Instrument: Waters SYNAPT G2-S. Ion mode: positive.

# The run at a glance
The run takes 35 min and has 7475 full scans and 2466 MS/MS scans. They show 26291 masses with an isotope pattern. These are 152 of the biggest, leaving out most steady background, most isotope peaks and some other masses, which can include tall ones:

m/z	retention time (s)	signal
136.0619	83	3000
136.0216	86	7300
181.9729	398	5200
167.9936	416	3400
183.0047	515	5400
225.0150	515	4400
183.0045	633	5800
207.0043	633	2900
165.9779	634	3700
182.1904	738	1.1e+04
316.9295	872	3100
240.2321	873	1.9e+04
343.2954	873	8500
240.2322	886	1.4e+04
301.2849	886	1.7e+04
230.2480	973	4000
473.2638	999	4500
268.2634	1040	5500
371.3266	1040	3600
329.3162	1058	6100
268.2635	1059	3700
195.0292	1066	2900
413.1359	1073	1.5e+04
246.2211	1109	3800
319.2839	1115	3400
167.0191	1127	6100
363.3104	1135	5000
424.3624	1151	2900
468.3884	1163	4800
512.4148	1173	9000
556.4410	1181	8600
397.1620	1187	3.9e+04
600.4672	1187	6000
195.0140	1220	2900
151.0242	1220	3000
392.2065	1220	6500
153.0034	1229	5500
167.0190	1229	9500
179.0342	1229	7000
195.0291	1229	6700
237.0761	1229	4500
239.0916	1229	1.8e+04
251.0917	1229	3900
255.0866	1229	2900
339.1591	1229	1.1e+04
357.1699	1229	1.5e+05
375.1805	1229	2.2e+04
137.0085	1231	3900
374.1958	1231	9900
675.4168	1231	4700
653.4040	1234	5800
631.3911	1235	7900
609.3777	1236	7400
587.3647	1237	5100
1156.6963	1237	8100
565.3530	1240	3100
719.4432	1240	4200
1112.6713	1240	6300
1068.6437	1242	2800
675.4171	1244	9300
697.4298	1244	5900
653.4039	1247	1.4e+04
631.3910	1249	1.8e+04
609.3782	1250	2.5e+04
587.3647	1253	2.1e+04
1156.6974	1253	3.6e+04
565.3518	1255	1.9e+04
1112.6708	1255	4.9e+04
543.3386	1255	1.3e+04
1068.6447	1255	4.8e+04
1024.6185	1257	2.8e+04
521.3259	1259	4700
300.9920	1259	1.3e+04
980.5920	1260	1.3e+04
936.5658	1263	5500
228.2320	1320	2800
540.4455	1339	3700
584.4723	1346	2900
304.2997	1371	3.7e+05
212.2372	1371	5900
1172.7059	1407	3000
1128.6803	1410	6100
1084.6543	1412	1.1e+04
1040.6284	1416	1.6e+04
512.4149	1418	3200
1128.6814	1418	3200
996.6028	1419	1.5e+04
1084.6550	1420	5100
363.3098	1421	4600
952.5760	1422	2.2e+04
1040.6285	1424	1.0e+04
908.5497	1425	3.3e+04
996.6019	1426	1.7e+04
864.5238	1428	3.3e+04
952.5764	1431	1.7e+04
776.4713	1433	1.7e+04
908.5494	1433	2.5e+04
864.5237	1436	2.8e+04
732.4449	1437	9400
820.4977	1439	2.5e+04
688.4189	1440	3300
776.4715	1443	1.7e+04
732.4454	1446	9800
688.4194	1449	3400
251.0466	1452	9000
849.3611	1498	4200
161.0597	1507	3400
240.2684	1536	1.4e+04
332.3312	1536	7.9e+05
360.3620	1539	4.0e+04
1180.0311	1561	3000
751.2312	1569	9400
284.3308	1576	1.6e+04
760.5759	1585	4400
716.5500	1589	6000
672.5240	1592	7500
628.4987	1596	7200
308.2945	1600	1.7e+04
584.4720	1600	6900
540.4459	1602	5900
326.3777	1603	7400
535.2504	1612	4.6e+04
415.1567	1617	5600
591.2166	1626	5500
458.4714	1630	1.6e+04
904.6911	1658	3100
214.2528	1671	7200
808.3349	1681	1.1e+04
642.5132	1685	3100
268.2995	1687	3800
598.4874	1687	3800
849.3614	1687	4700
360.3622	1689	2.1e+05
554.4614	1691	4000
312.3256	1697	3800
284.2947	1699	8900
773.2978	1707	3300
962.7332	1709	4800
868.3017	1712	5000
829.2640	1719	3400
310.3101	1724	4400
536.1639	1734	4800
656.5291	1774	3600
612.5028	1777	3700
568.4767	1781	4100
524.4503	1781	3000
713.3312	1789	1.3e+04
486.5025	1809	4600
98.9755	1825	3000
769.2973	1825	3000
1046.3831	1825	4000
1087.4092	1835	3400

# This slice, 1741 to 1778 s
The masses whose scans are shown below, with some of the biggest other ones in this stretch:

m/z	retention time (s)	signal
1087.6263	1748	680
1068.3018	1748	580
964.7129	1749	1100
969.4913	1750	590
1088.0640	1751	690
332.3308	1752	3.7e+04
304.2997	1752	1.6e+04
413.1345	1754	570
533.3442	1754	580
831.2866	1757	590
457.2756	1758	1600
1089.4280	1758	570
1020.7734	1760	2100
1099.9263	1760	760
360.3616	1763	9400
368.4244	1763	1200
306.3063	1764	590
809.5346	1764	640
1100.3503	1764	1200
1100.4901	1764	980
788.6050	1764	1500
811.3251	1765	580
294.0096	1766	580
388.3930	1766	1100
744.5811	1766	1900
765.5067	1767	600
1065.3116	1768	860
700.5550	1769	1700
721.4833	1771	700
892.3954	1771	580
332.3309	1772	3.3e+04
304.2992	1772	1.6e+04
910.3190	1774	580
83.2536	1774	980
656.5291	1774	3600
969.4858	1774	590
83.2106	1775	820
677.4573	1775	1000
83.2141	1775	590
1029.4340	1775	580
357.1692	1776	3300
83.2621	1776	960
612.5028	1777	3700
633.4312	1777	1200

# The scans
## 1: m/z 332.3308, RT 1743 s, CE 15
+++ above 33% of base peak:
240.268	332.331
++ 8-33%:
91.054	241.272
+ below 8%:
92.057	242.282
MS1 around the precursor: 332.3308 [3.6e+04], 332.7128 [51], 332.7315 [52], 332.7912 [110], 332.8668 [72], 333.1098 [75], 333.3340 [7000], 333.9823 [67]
[M]+ of C23H42N; probably Benzyl-dimethyl-tetradecylammonium, CCCCCCCCCCCCCC[N+](C)(C)Cc1ccccc1 or a near isomer. Confidence 0.90. Class: Benzene and substituted derivatives. A better scan would help confirm this.
Assigned peaks:
- 91.054 C7H7+
- 240.268 C16H34N+ loss of C7H8
- 242.282 C16H36N+ loss of C7H6
- 332.331 precursor

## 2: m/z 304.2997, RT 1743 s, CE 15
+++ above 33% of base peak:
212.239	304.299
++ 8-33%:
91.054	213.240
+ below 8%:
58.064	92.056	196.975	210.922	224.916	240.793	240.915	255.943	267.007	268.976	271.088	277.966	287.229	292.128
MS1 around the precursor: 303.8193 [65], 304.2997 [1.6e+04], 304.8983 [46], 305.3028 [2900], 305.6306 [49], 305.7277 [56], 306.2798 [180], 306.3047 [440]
Best ion formula, uncertain: C21H38N+. The call may need more than this one scan. Confidence 0.66.
Candidates for C21H38N [M]+, with the chance of each:
- Benzododecinium, CCCCCCCCCCCC[N+](C)(C)Cc1ccccc1, p=0.54
- other, p=0.46
Assigned peaks:
- 58.064 C3H8N+
- 91.054 C7H7+
- 212.239 C14H30N+ loss of C7H8
- 304.299 precursor

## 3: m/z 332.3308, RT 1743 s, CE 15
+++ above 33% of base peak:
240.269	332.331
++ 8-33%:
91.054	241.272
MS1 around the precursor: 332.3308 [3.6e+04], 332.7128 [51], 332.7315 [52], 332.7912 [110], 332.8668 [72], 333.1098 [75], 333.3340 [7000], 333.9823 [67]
Tentatively Benzyl-dimethyl-tetradecylammonium, CCCCCCCCCCCCCC[N+](C)(C)Cc1ccccc1 or a related isomer (C23H42N, [M]+). Confidence 0.58. Class: Benzene and substituted derivatives.
Assigned peaks:
- 91.054 C7H7+
- 240.269 C16H34N+ loss of C7H8
- 332.331 precursor

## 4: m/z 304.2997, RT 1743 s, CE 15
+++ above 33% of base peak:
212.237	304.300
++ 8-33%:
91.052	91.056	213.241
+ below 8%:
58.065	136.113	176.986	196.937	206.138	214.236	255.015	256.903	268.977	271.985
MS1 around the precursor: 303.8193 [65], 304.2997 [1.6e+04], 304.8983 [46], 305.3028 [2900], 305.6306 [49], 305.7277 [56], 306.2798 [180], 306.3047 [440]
Best ion formula, uncertain: C21H38N+. The call may need more than this one scan. Confidence 0.68.
Candidates for C21H38N [M]+, with the chance of each:
- Benzododecinium, CCCCCCCCCCCC[N+](C)(C)Cc1ccccc1, p=0.54
- other, p=0.46
Assigned peaks:
- 58.065 C3H8N+
- 91.052 C7H7+
- 136.113 C9H14N+
- 212.237 C14H30N+ loss of C7H8
- 304.300 precursor

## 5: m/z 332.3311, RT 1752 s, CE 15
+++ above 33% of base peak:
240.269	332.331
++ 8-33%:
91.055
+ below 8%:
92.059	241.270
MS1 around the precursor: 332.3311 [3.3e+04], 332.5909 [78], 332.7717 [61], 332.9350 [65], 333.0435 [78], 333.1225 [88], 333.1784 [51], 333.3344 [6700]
Tentatively Benzyl-dimethyl-tetradecylammonium, CCCCCCCCCCCCCC[N+](C)(C)Cc1ccccc1 or a related isomer (C23H42N, [M]+). The call may need more than this one scan. Confidence 0.61.
Assigned peaks:
- 91.055 C7H7+
- 240.269 C16H34N+ loss of C7H8
- 332.331 precursor

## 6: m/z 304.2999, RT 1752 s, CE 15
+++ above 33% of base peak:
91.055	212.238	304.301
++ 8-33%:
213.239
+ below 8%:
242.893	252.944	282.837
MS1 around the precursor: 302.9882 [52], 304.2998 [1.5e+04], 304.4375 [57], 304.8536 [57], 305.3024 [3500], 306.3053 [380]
Best ion formula, uncertain: C21H38N+. The call may need more than this one scan. Confidence 0.66.
Candidates for C21H38N [M]+, with the chance of each:
- Benzododecinium, CCCCCCCCCCCC[N+](C)(C)Cc1ccccc1, p=0.54
- other, p=0.46
Assigned peaks:
- 91.055 C7H7+
- 212.238 C14H30N+ loss of C7H8
- 304.301 precursor

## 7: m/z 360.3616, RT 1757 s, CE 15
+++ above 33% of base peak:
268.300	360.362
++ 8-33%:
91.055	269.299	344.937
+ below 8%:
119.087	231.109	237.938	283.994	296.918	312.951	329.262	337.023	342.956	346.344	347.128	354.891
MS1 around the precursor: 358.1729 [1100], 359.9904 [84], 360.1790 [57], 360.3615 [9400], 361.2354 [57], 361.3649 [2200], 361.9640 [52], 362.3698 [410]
Tentatively Cetalkonium, CCCCCCCCCCCCCCCC[N+](C)(C)Cc1ccccc1 or a related isomer (C25H46N, [M]+). Confidence 0.62. Class: Benzene and substituted derivatives.
Assigned peaks:
- 91.055 C7H7+
- 119.087 C9H11+
- 268.300 C18H38N+ loss of C7H8
- 346.344 C24H44N+ loss of CH2
- 360.362 precursor

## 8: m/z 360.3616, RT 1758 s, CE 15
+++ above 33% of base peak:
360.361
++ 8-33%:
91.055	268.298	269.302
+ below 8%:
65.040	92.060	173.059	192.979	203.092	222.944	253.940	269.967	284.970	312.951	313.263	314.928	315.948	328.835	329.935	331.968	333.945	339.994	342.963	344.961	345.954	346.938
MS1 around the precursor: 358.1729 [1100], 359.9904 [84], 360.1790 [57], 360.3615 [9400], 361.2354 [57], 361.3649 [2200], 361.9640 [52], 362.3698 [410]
Tentatively Cetalkonium, CCCCCCCCCCCCCCCC[N+](C)(C)Cc1ccccc1 or a related isomer (C25H46N, [M]+). Confidence 0.62. Class: Benzene and substituted derivatives.
Assigned peaks:
- 65.040 C5H5+
- 91.055 C7H7+
- 268.298 C18H38N+ loss of C7H8
- 360.361 precursor

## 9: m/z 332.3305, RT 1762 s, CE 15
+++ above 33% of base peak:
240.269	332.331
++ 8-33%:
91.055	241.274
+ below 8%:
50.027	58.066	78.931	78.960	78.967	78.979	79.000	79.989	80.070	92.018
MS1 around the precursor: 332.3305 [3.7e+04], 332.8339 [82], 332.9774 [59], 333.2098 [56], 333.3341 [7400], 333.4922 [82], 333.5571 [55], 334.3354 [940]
Tentatively Benzyl-dimethyl-tetradecylammonium, CCCCCCCCCCCCCC[N+](C)(C)Cc1ccccc1 or a related isomer (C23H42N, [M]+). Confidence 0.58. Class: Benzene and substituted derivatives. A better scan would help confirm this.
Assigned peaks:
- 58.066 C3H8N+
- 91.055 C7H7+
- 240.269 C16H34N+ loss of C7H8
- 332.331 precursor

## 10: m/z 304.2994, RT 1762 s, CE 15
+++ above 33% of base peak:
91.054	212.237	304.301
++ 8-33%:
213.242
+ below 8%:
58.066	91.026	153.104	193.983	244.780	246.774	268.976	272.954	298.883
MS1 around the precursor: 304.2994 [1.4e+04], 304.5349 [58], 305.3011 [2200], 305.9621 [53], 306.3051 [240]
Best ion formula, uncertain: C21H38N+. The call may need more than this one scan. Confidence 0.67.
Candidates for C21H38N [M]+, with the chance of each:
- Benzododecinium, CCCCCCCCCCCC[N+](C)(C)Cc1ccccc1, p=0.54
- other, p=0.46
Assigned peaks:
- 58.066 C3H8N+
- 91.054 C7H7+
- 212.237 C14H30N+ loss of C7H8
- 304.301 precursor

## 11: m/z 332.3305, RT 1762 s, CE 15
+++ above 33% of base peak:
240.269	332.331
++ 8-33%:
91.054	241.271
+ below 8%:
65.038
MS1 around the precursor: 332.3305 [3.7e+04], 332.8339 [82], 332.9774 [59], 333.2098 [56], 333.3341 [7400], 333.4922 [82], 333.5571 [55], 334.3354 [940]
Tentatively Benzyl-dimethyl-tetradecylammonium, CCCCCCCCCCCCCC[N+](C)(C)Cc1ccccc1 or a related isomer (C23H42N, [M]+). Confidence 0.59. Class: Benzene and substituted derivatives.
Assigned peaks:
- 65.038 C5H5+
- 91.054 C7H7+
- 240.269 C16H34N+ loss of C7H8
- 332.331 precursor

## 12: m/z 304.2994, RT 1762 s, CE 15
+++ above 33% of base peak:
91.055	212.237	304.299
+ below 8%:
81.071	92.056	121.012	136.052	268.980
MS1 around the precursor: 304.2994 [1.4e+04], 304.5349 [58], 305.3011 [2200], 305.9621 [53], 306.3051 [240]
Formula candidates: C21H38N+ 0.66. Assuming C21H38N+: fragments: 212.237 C14H30N+, 91.055 C7H7+, 81.071 C6H9+.

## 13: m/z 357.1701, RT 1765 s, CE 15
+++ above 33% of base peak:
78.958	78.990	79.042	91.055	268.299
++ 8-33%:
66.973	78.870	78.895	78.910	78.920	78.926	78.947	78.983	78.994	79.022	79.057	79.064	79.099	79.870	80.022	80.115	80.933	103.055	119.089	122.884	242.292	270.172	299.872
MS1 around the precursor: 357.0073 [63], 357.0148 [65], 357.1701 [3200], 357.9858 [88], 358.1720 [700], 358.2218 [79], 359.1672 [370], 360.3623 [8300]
Unknown.

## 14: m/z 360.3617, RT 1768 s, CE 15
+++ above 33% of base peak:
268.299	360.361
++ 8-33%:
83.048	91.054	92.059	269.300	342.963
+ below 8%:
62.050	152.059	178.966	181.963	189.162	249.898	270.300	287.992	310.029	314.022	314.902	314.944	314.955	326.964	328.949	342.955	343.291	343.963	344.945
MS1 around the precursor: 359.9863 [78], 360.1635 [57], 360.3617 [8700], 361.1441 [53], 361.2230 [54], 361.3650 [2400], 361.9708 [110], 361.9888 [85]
Tentatively Cetalkonium, CCCCCCCCCCCCCCCC[N+](C)(C)Cc1ccccc1 or a related isomer (C25H46N, [M]+). Confidence 0.62. Class: Benzene and substituted derivatives.
Assigned peaks:
- 91.054 C7H7+
- 189.162 C14H21+
- 268.299 C18H38N+ loss of C7H8
- 360.361 precursor

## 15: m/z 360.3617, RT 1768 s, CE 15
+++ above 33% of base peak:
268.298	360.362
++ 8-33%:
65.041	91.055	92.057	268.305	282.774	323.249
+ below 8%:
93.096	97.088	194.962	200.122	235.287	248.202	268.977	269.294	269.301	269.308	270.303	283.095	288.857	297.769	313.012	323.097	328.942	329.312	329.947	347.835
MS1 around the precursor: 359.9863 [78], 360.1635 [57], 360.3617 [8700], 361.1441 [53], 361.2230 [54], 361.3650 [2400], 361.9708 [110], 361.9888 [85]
Tentatively Cetalkonium, CCCCCCCCCCCCCCCC[N+](C)(C)Cc1ccccc1 or a related isomer (C25H46N, [M]+).

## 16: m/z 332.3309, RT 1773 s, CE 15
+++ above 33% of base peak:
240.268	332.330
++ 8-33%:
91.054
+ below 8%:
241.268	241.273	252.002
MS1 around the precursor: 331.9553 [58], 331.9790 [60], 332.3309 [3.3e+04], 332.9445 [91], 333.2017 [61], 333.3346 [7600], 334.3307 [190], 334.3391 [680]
Tentatively Benzyl-dimethyl-tetradecylammonium, CCCCCCCCCCCCCC[N+](C)(C)Cc1ccccc1 or a related isomer (C23H42N, [M]+). Confidence 0.57. Class: Benzene and substituted derivatives.
Assigned peaks:
- 91.054 C7H7+
- 240.268 C16H34N+ loss of C7H8
- 332.330 precursor

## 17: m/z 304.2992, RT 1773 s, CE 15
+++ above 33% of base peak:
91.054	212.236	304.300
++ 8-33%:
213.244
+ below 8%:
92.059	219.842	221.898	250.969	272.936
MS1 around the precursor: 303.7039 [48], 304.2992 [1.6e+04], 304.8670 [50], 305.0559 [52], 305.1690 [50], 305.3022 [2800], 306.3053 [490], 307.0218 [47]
Tentatively Benzododecinium, CCCCCCCCCCCC[N+](C)(C)Cc1ccccc1 or a related isomer (C21H38N, [M]+). The call may need more than this one scan. Confidence 0.63.
Assigned peaks:
- 91.054 C7H7+
- 212.236 C14H30N+ loss of C7H8
- 304.300 precursor

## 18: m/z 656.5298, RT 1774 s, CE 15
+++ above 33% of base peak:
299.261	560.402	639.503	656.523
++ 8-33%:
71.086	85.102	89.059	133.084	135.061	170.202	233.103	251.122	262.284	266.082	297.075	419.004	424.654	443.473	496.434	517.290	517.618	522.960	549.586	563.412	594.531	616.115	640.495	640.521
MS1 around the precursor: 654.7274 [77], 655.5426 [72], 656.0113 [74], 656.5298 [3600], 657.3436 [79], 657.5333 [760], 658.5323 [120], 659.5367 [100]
Mass differences fit NH3 to 639.503.

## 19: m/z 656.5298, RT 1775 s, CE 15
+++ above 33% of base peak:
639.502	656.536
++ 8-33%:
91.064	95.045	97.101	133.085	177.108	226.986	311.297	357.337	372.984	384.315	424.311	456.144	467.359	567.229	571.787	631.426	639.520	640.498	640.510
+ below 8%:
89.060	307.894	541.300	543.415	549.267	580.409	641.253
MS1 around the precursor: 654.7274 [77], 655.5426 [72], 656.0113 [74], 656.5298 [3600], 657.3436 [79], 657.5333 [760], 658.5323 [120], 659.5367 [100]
Best ion formula, uncertain: C34H74NO10+. The call may need more than this one scan.

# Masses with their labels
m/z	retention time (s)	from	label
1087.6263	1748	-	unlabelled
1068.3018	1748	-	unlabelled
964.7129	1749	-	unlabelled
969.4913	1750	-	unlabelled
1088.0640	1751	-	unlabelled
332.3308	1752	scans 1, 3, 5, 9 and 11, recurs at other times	likely Benzyl-dimethyl-tetradecylammonium or an isomer, C23H42N [M]+, usually a lab contaminant (perhaps background, or a peak's tail)
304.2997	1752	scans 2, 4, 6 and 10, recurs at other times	tentatively C21H38N+ (perhaps background, or a peak's tail)
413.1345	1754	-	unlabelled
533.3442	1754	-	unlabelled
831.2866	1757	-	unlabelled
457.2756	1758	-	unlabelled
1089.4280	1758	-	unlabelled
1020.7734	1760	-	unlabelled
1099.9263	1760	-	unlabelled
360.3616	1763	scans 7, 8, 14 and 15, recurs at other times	tentatively Cetalkonium or an isomer, C25H46N [M]+, usually a lab contaminant (perhaps background, or a peak's tail)
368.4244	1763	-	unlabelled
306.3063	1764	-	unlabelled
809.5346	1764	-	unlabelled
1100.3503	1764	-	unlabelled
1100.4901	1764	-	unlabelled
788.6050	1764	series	likely an ethoxylated polymer, in a series with steps of C2H4O
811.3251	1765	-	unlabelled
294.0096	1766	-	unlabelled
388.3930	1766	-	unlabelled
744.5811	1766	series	likely an ethoxylated polymer, in a series with steps of C2H4O
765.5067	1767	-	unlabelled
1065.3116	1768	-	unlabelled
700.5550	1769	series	likely an ethoxylated polymer, in a series with steps of C2H4O
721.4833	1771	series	likely an ethoxylated polymer, in a series with steps of C2H4O
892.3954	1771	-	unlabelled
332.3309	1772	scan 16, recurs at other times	tentatively Benzyl-dimethyl-tetradecylammonium or an isomer, C23H42N [M]+, usually a lab contaminant (perhaps background, or a peak's tail)
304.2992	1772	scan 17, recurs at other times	tentatively Benzododecinium or an isomer, C21H38N [M]+, usually a lab contaminant (perhaps background, or a peak's tail)
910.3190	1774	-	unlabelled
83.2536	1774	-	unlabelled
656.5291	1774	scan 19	tentatively C34H74NO10+, in a PEG-type series, so probably a contaminant
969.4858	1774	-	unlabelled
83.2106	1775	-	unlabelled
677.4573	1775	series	likely an ethoxylated polymer, in a series with steps of C2H4O
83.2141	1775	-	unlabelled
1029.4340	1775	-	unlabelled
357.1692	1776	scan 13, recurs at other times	unlabelled (perhaps background, or a peak's tail)
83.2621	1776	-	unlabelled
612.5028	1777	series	likely an ethoxylated polymer, in a series with steps of C2H4O
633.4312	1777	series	likely an ethoxylated polymer, in a series with steps of C2H4O